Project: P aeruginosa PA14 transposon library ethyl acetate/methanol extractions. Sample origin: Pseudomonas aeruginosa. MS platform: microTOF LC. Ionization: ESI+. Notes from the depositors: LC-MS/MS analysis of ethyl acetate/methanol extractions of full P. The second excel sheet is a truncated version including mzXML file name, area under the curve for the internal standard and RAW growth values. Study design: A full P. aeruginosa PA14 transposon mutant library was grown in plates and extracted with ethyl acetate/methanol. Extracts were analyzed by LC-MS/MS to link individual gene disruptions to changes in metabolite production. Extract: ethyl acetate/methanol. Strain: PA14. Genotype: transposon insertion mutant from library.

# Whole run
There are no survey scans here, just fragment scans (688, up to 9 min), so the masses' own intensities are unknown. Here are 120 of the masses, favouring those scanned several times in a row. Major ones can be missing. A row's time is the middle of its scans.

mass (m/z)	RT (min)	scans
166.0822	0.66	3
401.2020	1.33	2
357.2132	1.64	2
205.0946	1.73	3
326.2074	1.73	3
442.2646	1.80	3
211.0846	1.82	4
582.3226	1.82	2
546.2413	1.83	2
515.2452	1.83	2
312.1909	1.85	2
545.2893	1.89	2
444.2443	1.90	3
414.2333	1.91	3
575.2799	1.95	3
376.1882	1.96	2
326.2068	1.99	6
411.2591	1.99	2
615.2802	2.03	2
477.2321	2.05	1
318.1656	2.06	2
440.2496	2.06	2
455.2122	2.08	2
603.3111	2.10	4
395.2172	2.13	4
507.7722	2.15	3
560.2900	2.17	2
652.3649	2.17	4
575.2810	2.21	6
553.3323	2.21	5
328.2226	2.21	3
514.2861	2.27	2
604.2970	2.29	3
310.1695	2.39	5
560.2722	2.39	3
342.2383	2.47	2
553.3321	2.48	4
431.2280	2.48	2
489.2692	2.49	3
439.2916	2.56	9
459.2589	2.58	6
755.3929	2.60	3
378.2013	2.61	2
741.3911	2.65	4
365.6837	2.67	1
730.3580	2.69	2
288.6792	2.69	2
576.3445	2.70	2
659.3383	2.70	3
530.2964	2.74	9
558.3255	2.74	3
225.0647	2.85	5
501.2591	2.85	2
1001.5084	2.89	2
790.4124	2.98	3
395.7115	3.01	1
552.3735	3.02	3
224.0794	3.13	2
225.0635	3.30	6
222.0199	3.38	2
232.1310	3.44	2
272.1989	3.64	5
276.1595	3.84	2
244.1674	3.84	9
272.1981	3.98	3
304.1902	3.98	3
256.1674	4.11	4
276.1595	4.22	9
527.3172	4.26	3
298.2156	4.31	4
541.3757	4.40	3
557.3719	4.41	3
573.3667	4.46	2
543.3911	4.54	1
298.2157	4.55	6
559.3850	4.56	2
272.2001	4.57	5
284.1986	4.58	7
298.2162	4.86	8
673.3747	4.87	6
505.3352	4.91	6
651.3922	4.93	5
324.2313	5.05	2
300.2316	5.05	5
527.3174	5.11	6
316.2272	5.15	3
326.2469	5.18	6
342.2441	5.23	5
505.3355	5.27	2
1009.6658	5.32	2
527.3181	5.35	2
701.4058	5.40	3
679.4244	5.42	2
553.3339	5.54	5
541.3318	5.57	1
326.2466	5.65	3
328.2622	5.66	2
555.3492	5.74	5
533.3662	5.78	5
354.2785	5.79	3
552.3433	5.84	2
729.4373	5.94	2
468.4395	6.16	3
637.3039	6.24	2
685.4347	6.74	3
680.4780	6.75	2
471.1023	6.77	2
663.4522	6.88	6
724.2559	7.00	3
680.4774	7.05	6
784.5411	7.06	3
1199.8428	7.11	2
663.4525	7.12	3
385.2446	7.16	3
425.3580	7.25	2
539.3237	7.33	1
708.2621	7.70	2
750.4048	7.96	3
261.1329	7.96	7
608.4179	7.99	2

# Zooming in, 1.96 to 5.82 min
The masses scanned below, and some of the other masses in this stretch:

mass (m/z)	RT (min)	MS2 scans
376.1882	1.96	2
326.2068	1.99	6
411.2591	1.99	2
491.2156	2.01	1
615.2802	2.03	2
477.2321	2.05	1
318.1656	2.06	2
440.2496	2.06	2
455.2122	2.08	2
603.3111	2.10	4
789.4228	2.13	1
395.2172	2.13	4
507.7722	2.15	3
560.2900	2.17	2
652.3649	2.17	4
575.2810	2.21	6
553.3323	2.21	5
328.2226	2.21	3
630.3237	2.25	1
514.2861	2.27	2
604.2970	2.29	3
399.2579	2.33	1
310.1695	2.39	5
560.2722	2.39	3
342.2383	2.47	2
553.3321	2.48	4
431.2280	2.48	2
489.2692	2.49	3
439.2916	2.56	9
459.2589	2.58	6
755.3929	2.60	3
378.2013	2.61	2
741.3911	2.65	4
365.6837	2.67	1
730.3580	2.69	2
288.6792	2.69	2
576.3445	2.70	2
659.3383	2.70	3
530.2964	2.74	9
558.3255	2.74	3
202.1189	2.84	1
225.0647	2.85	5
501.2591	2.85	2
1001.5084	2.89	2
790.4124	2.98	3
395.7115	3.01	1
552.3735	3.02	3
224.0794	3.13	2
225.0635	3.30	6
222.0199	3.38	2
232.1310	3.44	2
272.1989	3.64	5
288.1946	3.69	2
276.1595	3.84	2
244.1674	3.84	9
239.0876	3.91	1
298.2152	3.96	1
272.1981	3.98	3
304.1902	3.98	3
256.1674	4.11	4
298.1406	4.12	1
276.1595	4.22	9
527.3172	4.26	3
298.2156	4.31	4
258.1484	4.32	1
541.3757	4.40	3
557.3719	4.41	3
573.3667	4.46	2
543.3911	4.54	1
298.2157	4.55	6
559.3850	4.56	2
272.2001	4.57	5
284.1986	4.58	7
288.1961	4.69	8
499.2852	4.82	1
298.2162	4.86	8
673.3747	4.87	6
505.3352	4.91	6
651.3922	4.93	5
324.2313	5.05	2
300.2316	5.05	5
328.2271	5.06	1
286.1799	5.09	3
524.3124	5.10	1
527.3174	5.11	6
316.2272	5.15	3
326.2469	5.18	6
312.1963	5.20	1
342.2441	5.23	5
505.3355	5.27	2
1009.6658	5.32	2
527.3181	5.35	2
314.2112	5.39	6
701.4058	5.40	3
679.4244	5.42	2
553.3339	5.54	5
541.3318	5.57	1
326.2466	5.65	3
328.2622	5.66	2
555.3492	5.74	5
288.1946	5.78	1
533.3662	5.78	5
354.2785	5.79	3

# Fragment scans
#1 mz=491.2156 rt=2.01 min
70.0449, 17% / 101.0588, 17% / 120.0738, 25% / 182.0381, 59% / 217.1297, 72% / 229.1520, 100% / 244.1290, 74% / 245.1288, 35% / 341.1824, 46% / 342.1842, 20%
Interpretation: Likely formula C20H34N4O8S ([M+H]+, ion C20H35N4O8S+). Estimated probability 0.87. Class: Polypeptides. This scan alone may not settle the call.
Assigned peaks:
  101.0588: C5H9O2+
  182.0381: C7H8N3OS+
  217.1297: C8H17N4O3+
  229.1520: C11H21N2O3+
  244.1290: C10H18N3O4+
  245.1288: C14H17N2O2+

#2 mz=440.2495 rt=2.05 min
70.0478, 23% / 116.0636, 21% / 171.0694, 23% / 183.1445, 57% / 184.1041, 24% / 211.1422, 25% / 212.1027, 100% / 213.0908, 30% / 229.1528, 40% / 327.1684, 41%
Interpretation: Likely formula C20H33N5O6 ([M+H]+, ion C20H34N5O6+). This scan alone may not settle the call. Estimated probability 0.87.
Assigned peaks:
  212.1027: C9H14N3O3+
  213.0908: C14H13O2+
  229.1528: C11H21N2O3+
Chance of each structure for C20H33N5O6 [M+H]+:
  CCC(C)C(N)C(=O)N1CCCC1C(=O)NC(CC(N)=O)C(=O)N1CCCC1C(=O)O (in silico): 5%
  CC(C)CC(N)C(=O)N1CCCC1C(=O)NC(CC(N)=O)C(=O)N1CCCC1C(=O)O (in silico): 5%
  other: 90%

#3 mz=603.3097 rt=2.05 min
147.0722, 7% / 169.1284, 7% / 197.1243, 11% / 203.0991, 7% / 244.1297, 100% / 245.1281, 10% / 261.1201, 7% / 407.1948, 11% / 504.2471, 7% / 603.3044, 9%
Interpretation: Tentatively CC(C)C(N)C(=O)N1CCCC1C(=O)NC(Cc1ccc(O)cc1)C(=O)N1CCCC1C(=O)NC(CCC(N)=O)C(=O)O or a related isomer (C29H42N6O8, [M+H]+). Estimated probability 0.59. Class: Polypeptides. This scan alone may not settle the call.
Assigned peaks:
  197.1243: C5H17N4O4+
  244.1297: C10H18N3O4+
  245.1281: C14H17N2O2+
  261.1201: C9H17N4O5+
  504.2471: C24H34N5O7+

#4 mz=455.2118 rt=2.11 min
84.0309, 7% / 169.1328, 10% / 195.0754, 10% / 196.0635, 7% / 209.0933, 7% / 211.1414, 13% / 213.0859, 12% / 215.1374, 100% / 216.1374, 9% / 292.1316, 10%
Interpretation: Likely formula C20H30N4O8 ([M+H]+, ion C20H31N4O8+). This scan alone may not settle the call. Estimated probability 0.75.
Assigned peaks:
  169.1328: C9H17N2O+
  195.0754: C9H11N2O3+
  209.0933: C10H13N2O3+
  211.1414: C6H19N4O4+
  213.0859: C9H13N2O4+
  215.1374: C10H19N2O3+
  216.1374: C14H18NO+
Chance of each structure for C20H30N4O8 [M+H]+:
  CC(C)C(NC(=O)C1CCCN1C(=O)C(CCC(=O)O)NC(=O)C1CCC(=O)N1)C(=O)O (in silico): 16%
  other: 84%

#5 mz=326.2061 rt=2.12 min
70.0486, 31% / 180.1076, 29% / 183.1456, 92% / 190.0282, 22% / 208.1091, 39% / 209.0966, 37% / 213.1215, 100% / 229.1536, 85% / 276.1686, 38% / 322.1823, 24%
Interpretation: Ion formula probably C16H28N3O4+. This scan alone may not settle the call. Estimated probability 0.78.
Assigned peaks:
  208.1091: C10H14N3O2+
  213.1215: C10H17N2O3+
  229.1536: C11H21N2O3+
  276.1686: C15H22N3O2+
Chance of each structure for C16H27N3O4 [M+H]+:
  Ile-Pro-Pro, CCC(C)C(N)C(=O)N1CCCC1C(=O)N1CCCC1C(=O)O: 15%
  Leu-Pro-Pro, CC(C)CC(N)C(=O)N1CCCC1C(=O)N1CCCC1C(=O)O: 14%
  Pro-Ile-Pro, CCC(C)C(NC(=O)C1CCCN1)C(=O)N1CCCC1C(=O)O: 6%
  Pro-Leu-Pro, CC(C)CC(NC(=O)C1CCCN1)C(=O)N1CCCC1C(=O)O: 3%
  other: 62%

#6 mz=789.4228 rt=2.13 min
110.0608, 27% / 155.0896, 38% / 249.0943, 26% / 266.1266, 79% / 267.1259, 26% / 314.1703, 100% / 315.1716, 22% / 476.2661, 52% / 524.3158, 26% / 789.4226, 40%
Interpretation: Ion formula probably C36H57N10O10+. This scan alone may not settle the call. Estimated probability 0.59.
Assigned peaks:
  110.0608: C6H8NO+
  789.4226: C36H57N10O10+ (precursor)

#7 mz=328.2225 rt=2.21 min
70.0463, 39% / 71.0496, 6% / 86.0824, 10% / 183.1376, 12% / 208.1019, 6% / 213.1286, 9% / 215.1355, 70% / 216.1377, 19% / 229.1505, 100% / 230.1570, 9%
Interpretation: The ion is C16H30N3O4+. This scan alone may not settle the call. Some main peaks are unassigned, so the spectrum may be mixed.

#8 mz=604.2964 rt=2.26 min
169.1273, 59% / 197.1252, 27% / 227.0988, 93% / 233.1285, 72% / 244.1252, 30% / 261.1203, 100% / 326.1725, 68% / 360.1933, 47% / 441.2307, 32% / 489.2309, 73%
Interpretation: Likely formula C29H41N5O9 ([M+H]+, ion C29H42N5O9+). This scan alone may not settle the call. Estimated probability 0.81.
Assigned peaks:
  197.1252: C5H17N4O4+
  227.0988: C5H15N4O6+
  233.1285: C13H17N2O2+
  244.1252: C5H18N5O6+
  489.2309: C24H33N4O7+
Chance of each structure for C29H41N5O9 [M+H]+:
  beta-casochemotide-1, CC(C)C(NC(=O)C1CCCN1C(=O)C(N)Cc1ccc(O)cc1)C(=O)NC(CCC(=O)O)C(=O)N1CCCC1C(=O)O: 43%
  other: 57%

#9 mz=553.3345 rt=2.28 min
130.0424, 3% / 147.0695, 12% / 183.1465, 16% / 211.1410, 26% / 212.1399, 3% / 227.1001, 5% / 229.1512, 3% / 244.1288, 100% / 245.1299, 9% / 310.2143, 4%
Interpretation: Tentatively CC(C)CC(N)C(=O)N1CCCC1C(=O)NC(C(=O)N1CCCC1C(=O)NC(CCC(N)=O)C(=O)O)C(C)C or a related isomer (C26H44N6O7, [M+H]+). Estimated probability 0.52.
Assigned peaks:
  211.1410: C6H19N4O4+
  244.1288: C10H18N3O4+

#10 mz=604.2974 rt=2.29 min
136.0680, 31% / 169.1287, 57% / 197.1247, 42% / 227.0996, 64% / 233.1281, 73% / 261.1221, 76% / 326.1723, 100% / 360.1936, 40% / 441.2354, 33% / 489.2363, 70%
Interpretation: Likely beta-casochemotide-1, CC(C)C(NC(=O)C1CCCN1C(=O)C(N)Cc1ccc(O)cc1)C(=O)NC(CCC(=O)O)C(=O)N1CCCC1C(=O)O or a close isomer (C29H41N5O9, [M+H]+). Estimated probability 0.73. Class: Polypeptides.
Assigned peaks:
  197.1247: C5H17N4O4+
  227.0996: C5H15N4O6+
  233.1281: C13H17N2O2+
  489.2363: C24H33N4O7+

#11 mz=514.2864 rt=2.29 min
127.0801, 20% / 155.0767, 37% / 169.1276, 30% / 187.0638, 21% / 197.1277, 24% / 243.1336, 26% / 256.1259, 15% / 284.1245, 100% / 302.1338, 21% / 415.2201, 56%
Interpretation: Likely formula C23H39N5O8 ([M+H]+, ion C23H40N5O8+). This scan alone may not settle the call. Estimated probability 0.89.
Assigned peaks:
  197.1277: C10H17N2O2+
  243.1336: C11H19N2O4+
  256.1259: C6H18N5O6+
  284.1245: C12H18N3O5+
  415.2201: C18H31N4O7+

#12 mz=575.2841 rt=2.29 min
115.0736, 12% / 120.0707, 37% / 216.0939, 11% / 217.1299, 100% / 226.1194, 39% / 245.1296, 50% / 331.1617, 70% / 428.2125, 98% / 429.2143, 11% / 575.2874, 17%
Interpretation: Likely NC(=O)CCC(NC(=O)C1CCCN1C(=O)C1CCCN1C(=O)C(N)Cc1ccccc1)C(=O)NC(CO)C(=O)O or a close isomer (C27H38N6O8, [M+H]+). Estimated probability 0.70. Class: Polypeptides.
Assigned peaks:
  217.1299: C8H17N4O3+
  226.1194: C10H16N3O3+
  575.2874: C27H39N6O8+ (precursor)

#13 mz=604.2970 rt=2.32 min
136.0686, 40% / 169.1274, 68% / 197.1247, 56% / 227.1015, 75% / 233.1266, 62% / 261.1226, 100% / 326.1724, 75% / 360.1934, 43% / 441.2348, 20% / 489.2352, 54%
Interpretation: Likely formula C29H41N5O9 ([M+H]+, ion C29H42N5O9+). Estimated probability 0.85.
Assigned peaks:
  197.1247: C5H17N4O4+
  227.1015: C10H15N2O4+
  261.1226: C14H17N2O3+
  489.2352: C24H33N4O7+
Chance of each structure for C29H41N5O9 [M+H]+:
  beta-casochemotide-1, CC(C)C(NC(=O)C1CCCN1C(=O)C(N)Cc1ccc(O)cc1)C(=O)NC(CCC(=O)O)C(=O)N1CCCC1C(=O)O: 24%
  CC(C)C(NC(=O)C(CCC(=O)O)NC(=O)C1CCCN1C(=O)C(N)Cc1ccc(O)cc1)C(=O)N1CCCC1C(=O)O (in silico): 5%
  other: 71%

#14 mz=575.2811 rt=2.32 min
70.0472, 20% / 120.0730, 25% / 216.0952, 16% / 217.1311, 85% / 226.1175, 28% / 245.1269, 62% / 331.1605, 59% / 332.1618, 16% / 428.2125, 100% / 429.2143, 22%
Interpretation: Likely NC(=O)CCC(NC(=O)C1CCCN1C(=O)C1CCCN1C(=O)C(N)Cc1ccccc1)C(=O)NC(CO)C(=O)O or a close isomer (C27H38N6O8, [M+H]+). Estimated probability 0.72. Class: Polypeptides.
Assigned peaks:
  226.1175: C10H16N3O3+

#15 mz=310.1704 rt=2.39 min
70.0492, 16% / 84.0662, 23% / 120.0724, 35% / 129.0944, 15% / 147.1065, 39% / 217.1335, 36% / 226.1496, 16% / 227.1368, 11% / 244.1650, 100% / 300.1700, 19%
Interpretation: Ion formula probably C19H21FN3+. This scan alone may not settle the call. Some main peaks are unassigned, so the spectrum may be mixed.

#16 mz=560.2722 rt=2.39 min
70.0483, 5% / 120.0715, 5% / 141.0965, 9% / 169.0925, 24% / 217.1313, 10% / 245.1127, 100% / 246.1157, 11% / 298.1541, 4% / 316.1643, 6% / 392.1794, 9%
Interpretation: Likely CC(N)C(=O)N1CCCC1C(=O)NC(Cc1ccccc1)C(=O)N1CCCC1C(=O)NC(CCC(=O)O)C(=O)O or a close isomer (C27H37N5O8, [M+H]+). Estimated probability 0.75.
Assigned peaks:
  245.1127: C10H17N2O5+

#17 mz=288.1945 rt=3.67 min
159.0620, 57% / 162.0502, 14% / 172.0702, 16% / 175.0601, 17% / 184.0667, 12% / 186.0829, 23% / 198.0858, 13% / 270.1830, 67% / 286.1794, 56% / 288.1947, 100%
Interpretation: Ion formula probably C18H26NO2+.

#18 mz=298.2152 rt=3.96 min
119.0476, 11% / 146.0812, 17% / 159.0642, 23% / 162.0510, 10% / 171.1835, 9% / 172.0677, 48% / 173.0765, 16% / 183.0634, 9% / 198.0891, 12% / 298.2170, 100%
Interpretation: The ion is C20H28NO+. This scan alone may not settle the call.

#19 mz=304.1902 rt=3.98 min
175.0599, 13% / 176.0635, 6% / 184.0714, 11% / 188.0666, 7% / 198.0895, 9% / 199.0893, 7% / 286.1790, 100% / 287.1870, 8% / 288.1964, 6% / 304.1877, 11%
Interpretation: Ion formula probably C18H26NO3+. This scan alone may not settle the call. Estimated probability 0.82.
Assigned peaks:
  286.1790: C18H24NO2+
  304.1877: C18H26NO3+ (precursor)

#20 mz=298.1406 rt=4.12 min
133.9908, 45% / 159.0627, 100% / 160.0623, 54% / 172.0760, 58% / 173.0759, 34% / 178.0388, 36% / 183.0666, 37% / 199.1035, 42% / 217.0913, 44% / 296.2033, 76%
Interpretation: Ion formula probably C16H21NNaO3+. Another ion of the same compound would help confirm this.

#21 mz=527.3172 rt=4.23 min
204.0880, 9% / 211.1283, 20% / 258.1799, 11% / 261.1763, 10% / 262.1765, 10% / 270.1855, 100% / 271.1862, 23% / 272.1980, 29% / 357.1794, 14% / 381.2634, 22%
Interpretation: Tentatively Rha-C10-C10, CCCCCCCC(CC(=O)O)OC(=O)CC(CCCCCCC)OC1OC(C)C(O)C(O)C1O or a related isomer (C26H48O9, [M+Na]+). This scan alone may not settle the call. Estimated probability 0.54.
Assigned peaks:
  211.1283: C10H20NaO3+

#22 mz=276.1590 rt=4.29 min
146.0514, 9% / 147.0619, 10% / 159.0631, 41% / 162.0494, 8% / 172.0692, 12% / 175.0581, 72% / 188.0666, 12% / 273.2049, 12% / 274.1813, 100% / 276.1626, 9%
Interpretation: Ion formula probably C16H22NO3+. This scan alone may not settle the call. Some main peaks are unassigned, so the spectrum may be mixed.

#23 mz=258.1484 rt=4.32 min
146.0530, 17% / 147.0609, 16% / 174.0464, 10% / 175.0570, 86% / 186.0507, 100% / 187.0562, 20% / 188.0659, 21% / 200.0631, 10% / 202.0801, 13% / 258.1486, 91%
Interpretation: Ion formula probably C16H20NO2+. Some main peaks are unassigned, so the spectrum may be mixed.

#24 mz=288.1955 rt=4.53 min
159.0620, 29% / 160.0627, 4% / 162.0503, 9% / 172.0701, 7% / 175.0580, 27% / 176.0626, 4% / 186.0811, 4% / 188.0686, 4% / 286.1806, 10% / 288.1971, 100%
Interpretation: Ion formula probably C18H26NO2+. This scan alone may not settle the call.

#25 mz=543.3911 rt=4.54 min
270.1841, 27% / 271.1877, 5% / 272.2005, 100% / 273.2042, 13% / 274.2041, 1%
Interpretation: Ion formula probably C36H51N2O2+. Estimated probability 0.76.
Assigned peaks:
  270.1841: C18H24NO+
  272.2005: C18H26NO+

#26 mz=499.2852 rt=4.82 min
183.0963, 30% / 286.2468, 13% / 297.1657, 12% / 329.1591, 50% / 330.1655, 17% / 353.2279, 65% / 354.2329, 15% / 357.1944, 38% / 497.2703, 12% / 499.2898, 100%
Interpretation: Tentatively CCCCCCCC(CC(=O)O)OC(=O)CC(CCCCC)OC1OC(C)C(O)C(O)C1O or a related isomer (C24H44O9, [M+Na]+). Estimated probability 0.51. Class: Fatty Acyls. This scan alone may not settle the call.
Assigned peaks:
  297.1657: C14H26NaO5+
  353.2279: C18H34NaO5+
  357.1944: C18H29O7+
  499.2898: C24H44NaO9+ (precursor)
Chance of each structure for C24H44O9 [M+Na]+:
  CCCCCCCC(CC(=O)O)OC(=O)CC(CCCCC)OC1OC(C)C(O)C(O)C1O: 22%
  other: 78%

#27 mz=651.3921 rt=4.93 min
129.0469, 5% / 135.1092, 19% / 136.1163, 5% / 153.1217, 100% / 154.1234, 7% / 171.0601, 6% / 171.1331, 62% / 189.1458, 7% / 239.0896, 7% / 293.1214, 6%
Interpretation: Ion formula probably C32H59O13+. This scan alone may not settle the call. Some main peaks are unassigned, so the spectrum may be mixed.

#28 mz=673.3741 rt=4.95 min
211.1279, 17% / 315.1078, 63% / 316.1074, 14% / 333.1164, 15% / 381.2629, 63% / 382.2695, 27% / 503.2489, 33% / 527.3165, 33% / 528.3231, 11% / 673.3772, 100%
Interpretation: Tentatively Rha-Rha-C10-C10, CCCCCCCC(CC(=O)O)OC(=O)CC(CCCCCCC)OC1OC(C)C(O)C(O)C1OC1OC(C)C(O)C(O)C1O or a related isomer (C32H58O13, [M+Na]+). Estimated probability 0.64. Class: Fatty Acyls.
Assigned peaks:
  211.1279: C10H20NaO3+
  527.3165: C26H48NaO9+
  673.3772: C32H58NaO13+ (precursor)

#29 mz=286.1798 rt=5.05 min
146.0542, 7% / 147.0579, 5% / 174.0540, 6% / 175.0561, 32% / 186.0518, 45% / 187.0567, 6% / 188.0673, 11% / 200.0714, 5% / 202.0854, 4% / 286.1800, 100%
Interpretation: Ion formula probably C18H24NO2+. This scan alone may not settle the call.

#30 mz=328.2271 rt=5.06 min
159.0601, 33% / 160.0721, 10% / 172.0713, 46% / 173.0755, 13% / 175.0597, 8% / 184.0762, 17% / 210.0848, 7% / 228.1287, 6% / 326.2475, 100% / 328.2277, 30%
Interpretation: Ion formula probably C21H30NO2+. This scan alone may not settle the call. Some main peaks are unassigned, so the spectrum may be mixed.

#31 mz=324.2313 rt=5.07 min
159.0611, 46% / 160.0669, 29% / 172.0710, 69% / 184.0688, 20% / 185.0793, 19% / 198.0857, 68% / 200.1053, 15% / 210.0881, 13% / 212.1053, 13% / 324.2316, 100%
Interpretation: Ion formula probably C22H30NO+. This scan alone may not settle the call. Some main peaks are unassigned, so the spectrum may be mixed.

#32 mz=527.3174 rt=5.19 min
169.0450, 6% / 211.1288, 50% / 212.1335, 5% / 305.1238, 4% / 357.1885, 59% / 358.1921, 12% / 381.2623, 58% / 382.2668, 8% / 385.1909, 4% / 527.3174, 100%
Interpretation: Likely Rha-C10-C10, CCCCCCCC(CC(=O)O)OC(=O)CC(CCCCCCC)OC1OC(C)C(O)C(O)C1O or a close isomer (C26H48O9, [M+Na]+). Estimated probability 0.78. Class: Fatty Acyls.
Assigned peaks:
  211.1288: C10H20NaO3+
  527.3174: C26H48NaO9+ (precursor)

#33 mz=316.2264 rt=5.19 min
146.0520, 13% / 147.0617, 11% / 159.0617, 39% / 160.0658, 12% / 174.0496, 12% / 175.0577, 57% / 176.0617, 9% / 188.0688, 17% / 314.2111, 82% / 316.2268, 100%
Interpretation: Ion formula probably C20H30NO2+. This scan alone may not settle the call.

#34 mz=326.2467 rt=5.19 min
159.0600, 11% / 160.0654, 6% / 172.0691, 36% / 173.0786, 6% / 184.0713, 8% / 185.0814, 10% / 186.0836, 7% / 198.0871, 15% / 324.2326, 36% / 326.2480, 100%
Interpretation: Ion formula probably C22H32NO+. This scan alone may not settle the call.

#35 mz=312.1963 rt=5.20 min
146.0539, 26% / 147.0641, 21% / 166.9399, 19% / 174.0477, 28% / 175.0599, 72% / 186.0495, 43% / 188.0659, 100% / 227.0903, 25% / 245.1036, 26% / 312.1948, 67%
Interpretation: Ion formula probably C20H26NO2+. This scan alone may not settle the call. Some main peaks are unassigned, so the spectrum may be mixed.

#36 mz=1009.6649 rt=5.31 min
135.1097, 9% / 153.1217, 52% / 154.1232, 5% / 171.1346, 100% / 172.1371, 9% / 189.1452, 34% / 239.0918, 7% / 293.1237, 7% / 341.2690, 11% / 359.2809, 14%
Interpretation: The ion is C52H97O18+. Another ion of the same compound would help confirm this. Some main peaks are unassigned, so the spectrum may be mixed.

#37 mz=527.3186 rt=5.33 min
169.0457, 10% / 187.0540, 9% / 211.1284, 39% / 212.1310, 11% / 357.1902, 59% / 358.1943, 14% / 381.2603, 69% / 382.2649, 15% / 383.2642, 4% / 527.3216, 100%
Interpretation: Likely Rha-C10-C10, CCCCCCCC(CC(=O)O)OC(=O)CC(CCCCCCC)OC1OC(C)C(O)C(O)C1O or a close isomer (C26H48O9, [M+Na]+). Estimated probability 0.79. Class: Fatty Acyls.
Assigned peaks:
  169.0457: C6H10NaO4+
  211.1284: C10H20NaO3+
  381.2603: C20H38NaO5+
  527.3216: C26H48NaO9+ (precursor)

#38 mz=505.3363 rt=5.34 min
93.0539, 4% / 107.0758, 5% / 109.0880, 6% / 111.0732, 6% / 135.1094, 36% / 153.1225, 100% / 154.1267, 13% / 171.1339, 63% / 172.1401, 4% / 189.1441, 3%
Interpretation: Comes out with scan 37, and together they fit one molecule, C26H48O9, as [M+Na]+ there and [M+H]+ here. That would make the ion C26H49O9+.

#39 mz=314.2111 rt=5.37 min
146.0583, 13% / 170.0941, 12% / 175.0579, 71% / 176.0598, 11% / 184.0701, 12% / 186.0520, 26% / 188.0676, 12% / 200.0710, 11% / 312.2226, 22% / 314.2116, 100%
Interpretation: Ion formula probably C20H28NO2+. Some main peaks are unassigned, so the spectrum may be mixed.

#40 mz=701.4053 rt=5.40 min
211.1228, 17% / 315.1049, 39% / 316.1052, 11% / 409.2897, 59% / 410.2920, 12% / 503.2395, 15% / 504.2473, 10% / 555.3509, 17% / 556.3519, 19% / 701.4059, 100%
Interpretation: Tentatively CCCCCCCCCC(CC(=O)O)OC(=O)CC(CCCCCCC)OC1OC(C)C(O)C(O)C1OC1OC(C)C(O)C(O)C1O or a related isomer (C34H62O13, [M+Na]+). Estimated probability 0.52. Class: Fatty Acyls.
Assigned peaks:
  409.2897: C22H42NaO5+
  555.3509: C28H52NaO9+
  701.4059: C34H62NaO13+ (precursor)
Chance of each structure for C34H62O13 [M+Na]+:
  CCCCCCCCCC(CC(=O)O)OC(=O)CC(CCCCCCC)OC1OC(C)C(O)C(O)C1OC1OC(C)C(O)C(O)C1O: 38%
  other: 62%

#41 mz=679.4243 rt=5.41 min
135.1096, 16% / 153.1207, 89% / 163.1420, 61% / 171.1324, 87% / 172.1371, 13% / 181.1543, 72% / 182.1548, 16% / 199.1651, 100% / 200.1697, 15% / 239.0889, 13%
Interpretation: Elutes with scan 40, and together they fit one molecule, C34H62O13, as [M+Na]+ there and [M+H]+ here. So this ion is probably C34H63O13+.

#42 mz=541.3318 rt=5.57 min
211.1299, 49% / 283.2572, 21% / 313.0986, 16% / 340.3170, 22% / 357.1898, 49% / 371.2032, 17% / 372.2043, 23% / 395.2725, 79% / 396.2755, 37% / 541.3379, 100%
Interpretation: Likely formula C27H50O9 ([M+Na]+, ion C27H50NaO9+). This scan alone may not settle the call. Estimated probability 0.73.
Assigned peaks:
  211.1299: C10H20NaO3+
  395.2725: C21H40NaO5+
  541.3379: C27H50NaO9+ (precursor)

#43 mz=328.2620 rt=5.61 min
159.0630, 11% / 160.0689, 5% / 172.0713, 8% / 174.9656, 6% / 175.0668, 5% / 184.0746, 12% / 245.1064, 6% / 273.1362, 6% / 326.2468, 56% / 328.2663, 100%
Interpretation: Ion formula probably C22H34NO+. This scan alone may not settle the call.

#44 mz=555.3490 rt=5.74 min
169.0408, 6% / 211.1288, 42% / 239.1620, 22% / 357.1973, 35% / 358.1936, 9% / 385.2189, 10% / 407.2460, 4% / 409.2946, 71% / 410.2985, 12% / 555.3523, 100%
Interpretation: Tentatively CCCCCCCCCC(CC(=O)O)OC(=O)CC(CCCCCCC)OC1OC(C)C(O)C(O)C1O or a related isomer (C28H52O9, [M+Na]+). Estimated probability 0.51. Class: Fatty Acyls. This scan alone may not settle the call.
Assigned peaks:
  211.1288: C10H20NaO3+
  555.3523: C28H52NaO9+ (precursor)
Chance of each structure for C28H52O9 [M+Na]+:
  CCCCCCCCCC(CC(=O)O)OC(=O)CC(CCCCCCC)OC1OC(C)C(O)C(O)C1O: 36%
  CCCCCCCCCC(CC(=O)OC(CCCCCCC)CC(=O)O)OC1OC(C)C(O)C(O)C1O: 9%
  other: 55%

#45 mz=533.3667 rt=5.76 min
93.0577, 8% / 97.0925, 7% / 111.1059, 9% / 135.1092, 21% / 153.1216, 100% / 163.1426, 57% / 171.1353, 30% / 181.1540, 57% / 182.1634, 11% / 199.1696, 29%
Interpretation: Comes out with scan 44, and the two masses fit one molecule, C28H52O9, as [M+Na]+ there and [M+H]+ here. The ion is then C28H53O9+.

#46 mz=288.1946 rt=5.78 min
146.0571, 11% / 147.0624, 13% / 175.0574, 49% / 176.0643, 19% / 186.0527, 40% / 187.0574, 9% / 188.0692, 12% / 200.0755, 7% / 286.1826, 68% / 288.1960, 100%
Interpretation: Ion formula probably C18H26NO2+. This scan alone may not settle the call.

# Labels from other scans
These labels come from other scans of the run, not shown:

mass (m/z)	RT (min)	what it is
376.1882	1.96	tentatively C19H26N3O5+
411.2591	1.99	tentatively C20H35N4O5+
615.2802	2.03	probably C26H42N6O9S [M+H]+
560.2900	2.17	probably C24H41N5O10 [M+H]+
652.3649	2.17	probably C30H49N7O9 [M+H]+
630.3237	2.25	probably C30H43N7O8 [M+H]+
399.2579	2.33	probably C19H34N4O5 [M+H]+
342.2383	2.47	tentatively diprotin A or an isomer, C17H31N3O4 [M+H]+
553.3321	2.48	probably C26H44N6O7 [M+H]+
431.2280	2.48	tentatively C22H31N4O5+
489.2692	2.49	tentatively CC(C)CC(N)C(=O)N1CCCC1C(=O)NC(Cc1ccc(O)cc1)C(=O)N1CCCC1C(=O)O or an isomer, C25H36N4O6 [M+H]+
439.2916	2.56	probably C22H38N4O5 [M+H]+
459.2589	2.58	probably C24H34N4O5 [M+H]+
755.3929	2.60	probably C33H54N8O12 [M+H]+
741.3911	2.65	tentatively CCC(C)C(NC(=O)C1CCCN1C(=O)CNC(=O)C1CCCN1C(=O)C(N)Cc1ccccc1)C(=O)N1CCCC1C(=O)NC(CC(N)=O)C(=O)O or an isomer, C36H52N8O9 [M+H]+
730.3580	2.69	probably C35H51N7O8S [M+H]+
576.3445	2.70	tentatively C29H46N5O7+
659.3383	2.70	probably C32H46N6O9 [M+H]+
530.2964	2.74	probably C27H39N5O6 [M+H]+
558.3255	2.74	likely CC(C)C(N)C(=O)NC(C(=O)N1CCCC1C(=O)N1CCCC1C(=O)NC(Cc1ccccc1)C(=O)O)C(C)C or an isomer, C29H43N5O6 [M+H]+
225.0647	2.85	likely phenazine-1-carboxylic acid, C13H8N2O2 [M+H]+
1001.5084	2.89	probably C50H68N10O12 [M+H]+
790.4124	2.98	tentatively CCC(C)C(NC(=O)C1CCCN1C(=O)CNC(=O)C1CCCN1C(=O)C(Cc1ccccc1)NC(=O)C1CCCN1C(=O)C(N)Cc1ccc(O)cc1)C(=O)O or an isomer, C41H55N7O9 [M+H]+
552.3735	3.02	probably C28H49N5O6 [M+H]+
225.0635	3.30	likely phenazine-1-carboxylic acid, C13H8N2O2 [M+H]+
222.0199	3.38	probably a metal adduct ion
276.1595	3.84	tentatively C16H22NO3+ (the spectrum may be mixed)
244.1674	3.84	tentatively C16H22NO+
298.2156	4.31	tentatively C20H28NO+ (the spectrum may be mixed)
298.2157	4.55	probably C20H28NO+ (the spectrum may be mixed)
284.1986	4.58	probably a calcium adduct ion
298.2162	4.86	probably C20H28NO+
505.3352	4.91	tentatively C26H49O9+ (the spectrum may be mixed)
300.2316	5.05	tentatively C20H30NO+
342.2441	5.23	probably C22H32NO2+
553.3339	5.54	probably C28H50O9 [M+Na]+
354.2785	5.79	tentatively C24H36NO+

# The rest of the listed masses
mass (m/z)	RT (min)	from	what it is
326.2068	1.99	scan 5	tentatively C16H28N3O4+
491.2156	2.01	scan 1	probably C20H34N4O8S [M+H]+
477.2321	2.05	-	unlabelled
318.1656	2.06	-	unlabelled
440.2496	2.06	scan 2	probably C20H33N5O6 [M+H]+
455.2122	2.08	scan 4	probably C20H30N4O8 [M+H]+
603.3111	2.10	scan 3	tentatively CC(C)C(N)C(=O)N1CCCC1C(=O)NC(Cc1ccc(O)cc1)C(=O)N1CCCC1C(=O)NC(CCC(N)=O)C(=O)O or an isomer, C29H42N6O8 [M+H]+
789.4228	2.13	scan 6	tentatively C36H57N10O10+
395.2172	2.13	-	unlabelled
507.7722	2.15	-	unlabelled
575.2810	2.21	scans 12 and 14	likely NC(=O)CCC(NC(=O)C1CCCN1C(=O)C1CCCN1C(=O)C(N)Cc1ccccc1)C(=O)NC(CO)C(=O)O or an isomer, C27H38N6O8 [M+H]+
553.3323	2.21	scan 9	tentatively CC(C)CC(N)C(=O)N1CCCC1C(=O)NC(C(=O)N1CCCC1C(=O)NC(CCC(N)=O)C(=O)O)C(C)C or an isomer, C26H44N6O7 [M+H]+
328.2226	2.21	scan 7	probably C16H30N3O4+ (the spectrum may be mixed)
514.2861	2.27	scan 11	probably C23H39N5O8 [M+H]+
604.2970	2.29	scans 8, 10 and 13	likely beta-casochemotide-1 or an isomer, C29H41N5O9 [M+H]+
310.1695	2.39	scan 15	tentatively C19H21FN3+ (the spectrum may be mixed)
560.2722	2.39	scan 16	likely CC(N)C(=O)N1CCCC1C(=O)NC(Cc1ccccc1)C(=O)N1CCCC1C(=O)NC(CCC(=O)O)C(=O)O or an isomer, C27H37N5O8 [M+H]+
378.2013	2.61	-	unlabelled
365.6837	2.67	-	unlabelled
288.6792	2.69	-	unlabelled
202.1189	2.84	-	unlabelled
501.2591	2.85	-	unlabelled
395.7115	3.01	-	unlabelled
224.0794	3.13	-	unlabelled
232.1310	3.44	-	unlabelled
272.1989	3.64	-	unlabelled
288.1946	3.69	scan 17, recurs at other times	tentatively C18H26NO2+ (perhaps background, or a peak's tail)
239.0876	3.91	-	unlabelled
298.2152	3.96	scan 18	probably C20H28NO+
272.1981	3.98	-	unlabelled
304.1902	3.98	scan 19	tentatively C18H26NO3+
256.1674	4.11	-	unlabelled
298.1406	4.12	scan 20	tentatively C16H21NNaO3+
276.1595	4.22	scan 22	tentatively C16H22NO3+ (the spectrum may be mixed)
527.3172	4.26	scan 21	tentatively Rha-C10-C10 or an isomer, C26H48O9 [M+Na]+
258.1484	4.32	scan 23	tentatively C16H20NO2+ (the spectrum may be mixed)
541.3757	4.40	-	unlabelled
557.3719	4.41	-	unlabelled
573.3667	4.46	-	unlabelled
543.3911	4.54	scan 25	tentatively C36H51N2O2+
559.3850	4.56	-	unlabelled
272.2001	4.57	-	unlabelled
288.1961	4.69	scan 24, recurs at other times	tentatively C18H26NO2+ (perhaps background, or a peak's tail)
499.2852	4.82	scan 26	tentatively CCCCCCCC(CC(=O)O)OC(=O)CC(CCCCC)OC1OC(C)C(O)C(O)C1O or an isomer, C24H44O9 [M+Na]+
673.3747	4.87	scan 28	tentatively Rha-Rha-C10-C10 or an isomer, C32H58O13 [M+Na]+
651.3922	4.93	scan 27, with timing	probably [M+H]+ of the molecule that gives 673.3747 (tentatively Rha-Rha-C10-C10 or an isomer)
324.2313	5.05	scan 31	tentatively C22H30NO+ (the spectrum may be mixed)
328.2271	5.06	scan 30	tentatively C21H30NO2+ (the spectrum may be mixed)
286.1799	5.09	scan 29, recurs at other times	tentatively C18H24NO2+ (perhaps background, or a peak's tail)
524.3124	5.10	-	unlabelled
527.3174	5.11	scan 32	likely Rha-C10-C10 or an isomer, C26H48O9 [M+Na]+
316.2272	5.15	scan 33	tentatively C20H30NO2+
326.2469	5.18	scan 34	tentatively C22H32NO+
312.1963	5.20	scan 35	tentatively C20H26NO2+ (the spectrum may be mixed)
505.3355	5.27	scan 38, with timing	probably [M+H]+ of the molecule that gives 527.3181 (likely Rha-C10-C10 or an isomer)
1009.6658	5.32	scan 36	probably C52H97O18+ (the spectrum may be mixed)
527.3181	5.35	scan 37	likely Rha-C10-C10 or an isomer, C26H48O9 [M+Na]+
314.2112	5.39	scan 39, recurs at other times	tentatively C20H28NO2+ (the spectrum may be mixed) (perhaps background, or a peak's tail)
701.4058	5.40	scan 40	tentatively CCCCCCCCCC(CC(=O)O)OC(=O)CC(CCCCCCC)OC1OC(C)C(O)C(O)C1OC1OC(C)C(O)C(O)C1O or an isomer, C34H62O13 [M+Na]+
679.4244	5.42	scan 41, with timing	probably [M+H]+ of the molecule that gives 701.4058 (C34H62O13)
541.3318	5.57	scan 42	probably C27H50O9 [M+Na]+
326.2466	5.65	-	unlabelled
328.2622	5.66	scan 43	tentatively C22H34NO+
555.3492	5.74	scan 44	tentatively CCCCCCCCCC(CC(=O)O)OC(=O)CC(CCCCCCC)OC1OC(C)C(O)C(O)C1O or an isomer, C28H52O9 [M+Na]+
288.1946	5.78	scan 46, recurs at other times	tentatively C18H26NO2+ (perhaps background, or a peak's tail)
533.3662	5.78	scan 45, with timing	probably [M+H]+ of the molecule that gives 555.3492 (C28H52O9)

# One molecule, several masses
- At 4.87 min, 2 masses probably come from one molecule, tentatively Rha-Rha-C10-C10 or an isomer (C32H58O13): 673.3747 [M+Na]+ and 651.3922 [M+H]+.
- At 5.35 min, 2 masses probably come from one molecule, likely Rha-C10-C10 or an isomer (C26H48O9): 527.3181 [M+Na]+ and 505.3355 [M+H]+.
- At 5.40 min, 2 masses probably come from one molecule, tentatively CCCCCCCCCC(CC(=O)O)OC(=O)CC(CCCCCCC)OC1OC(C)C(O)C(O)C1OC1OC(C)C(O)C(O)C1O or an isomer (C34H62O13): 701.4058 [M+Na]+ and 679.4244 [M+H]+.
- At 5.74 min, 2 masses probably come from one molecule, tentatively CCCCCCCCCC(CC(=O)O)OC(=O)CC(CCCCCCC)OC1OC(C)C(O)C(O)C1O or an isomer (C28H52O9): 555.3492 [M+Na]+ and 533.3662 [M+H]+.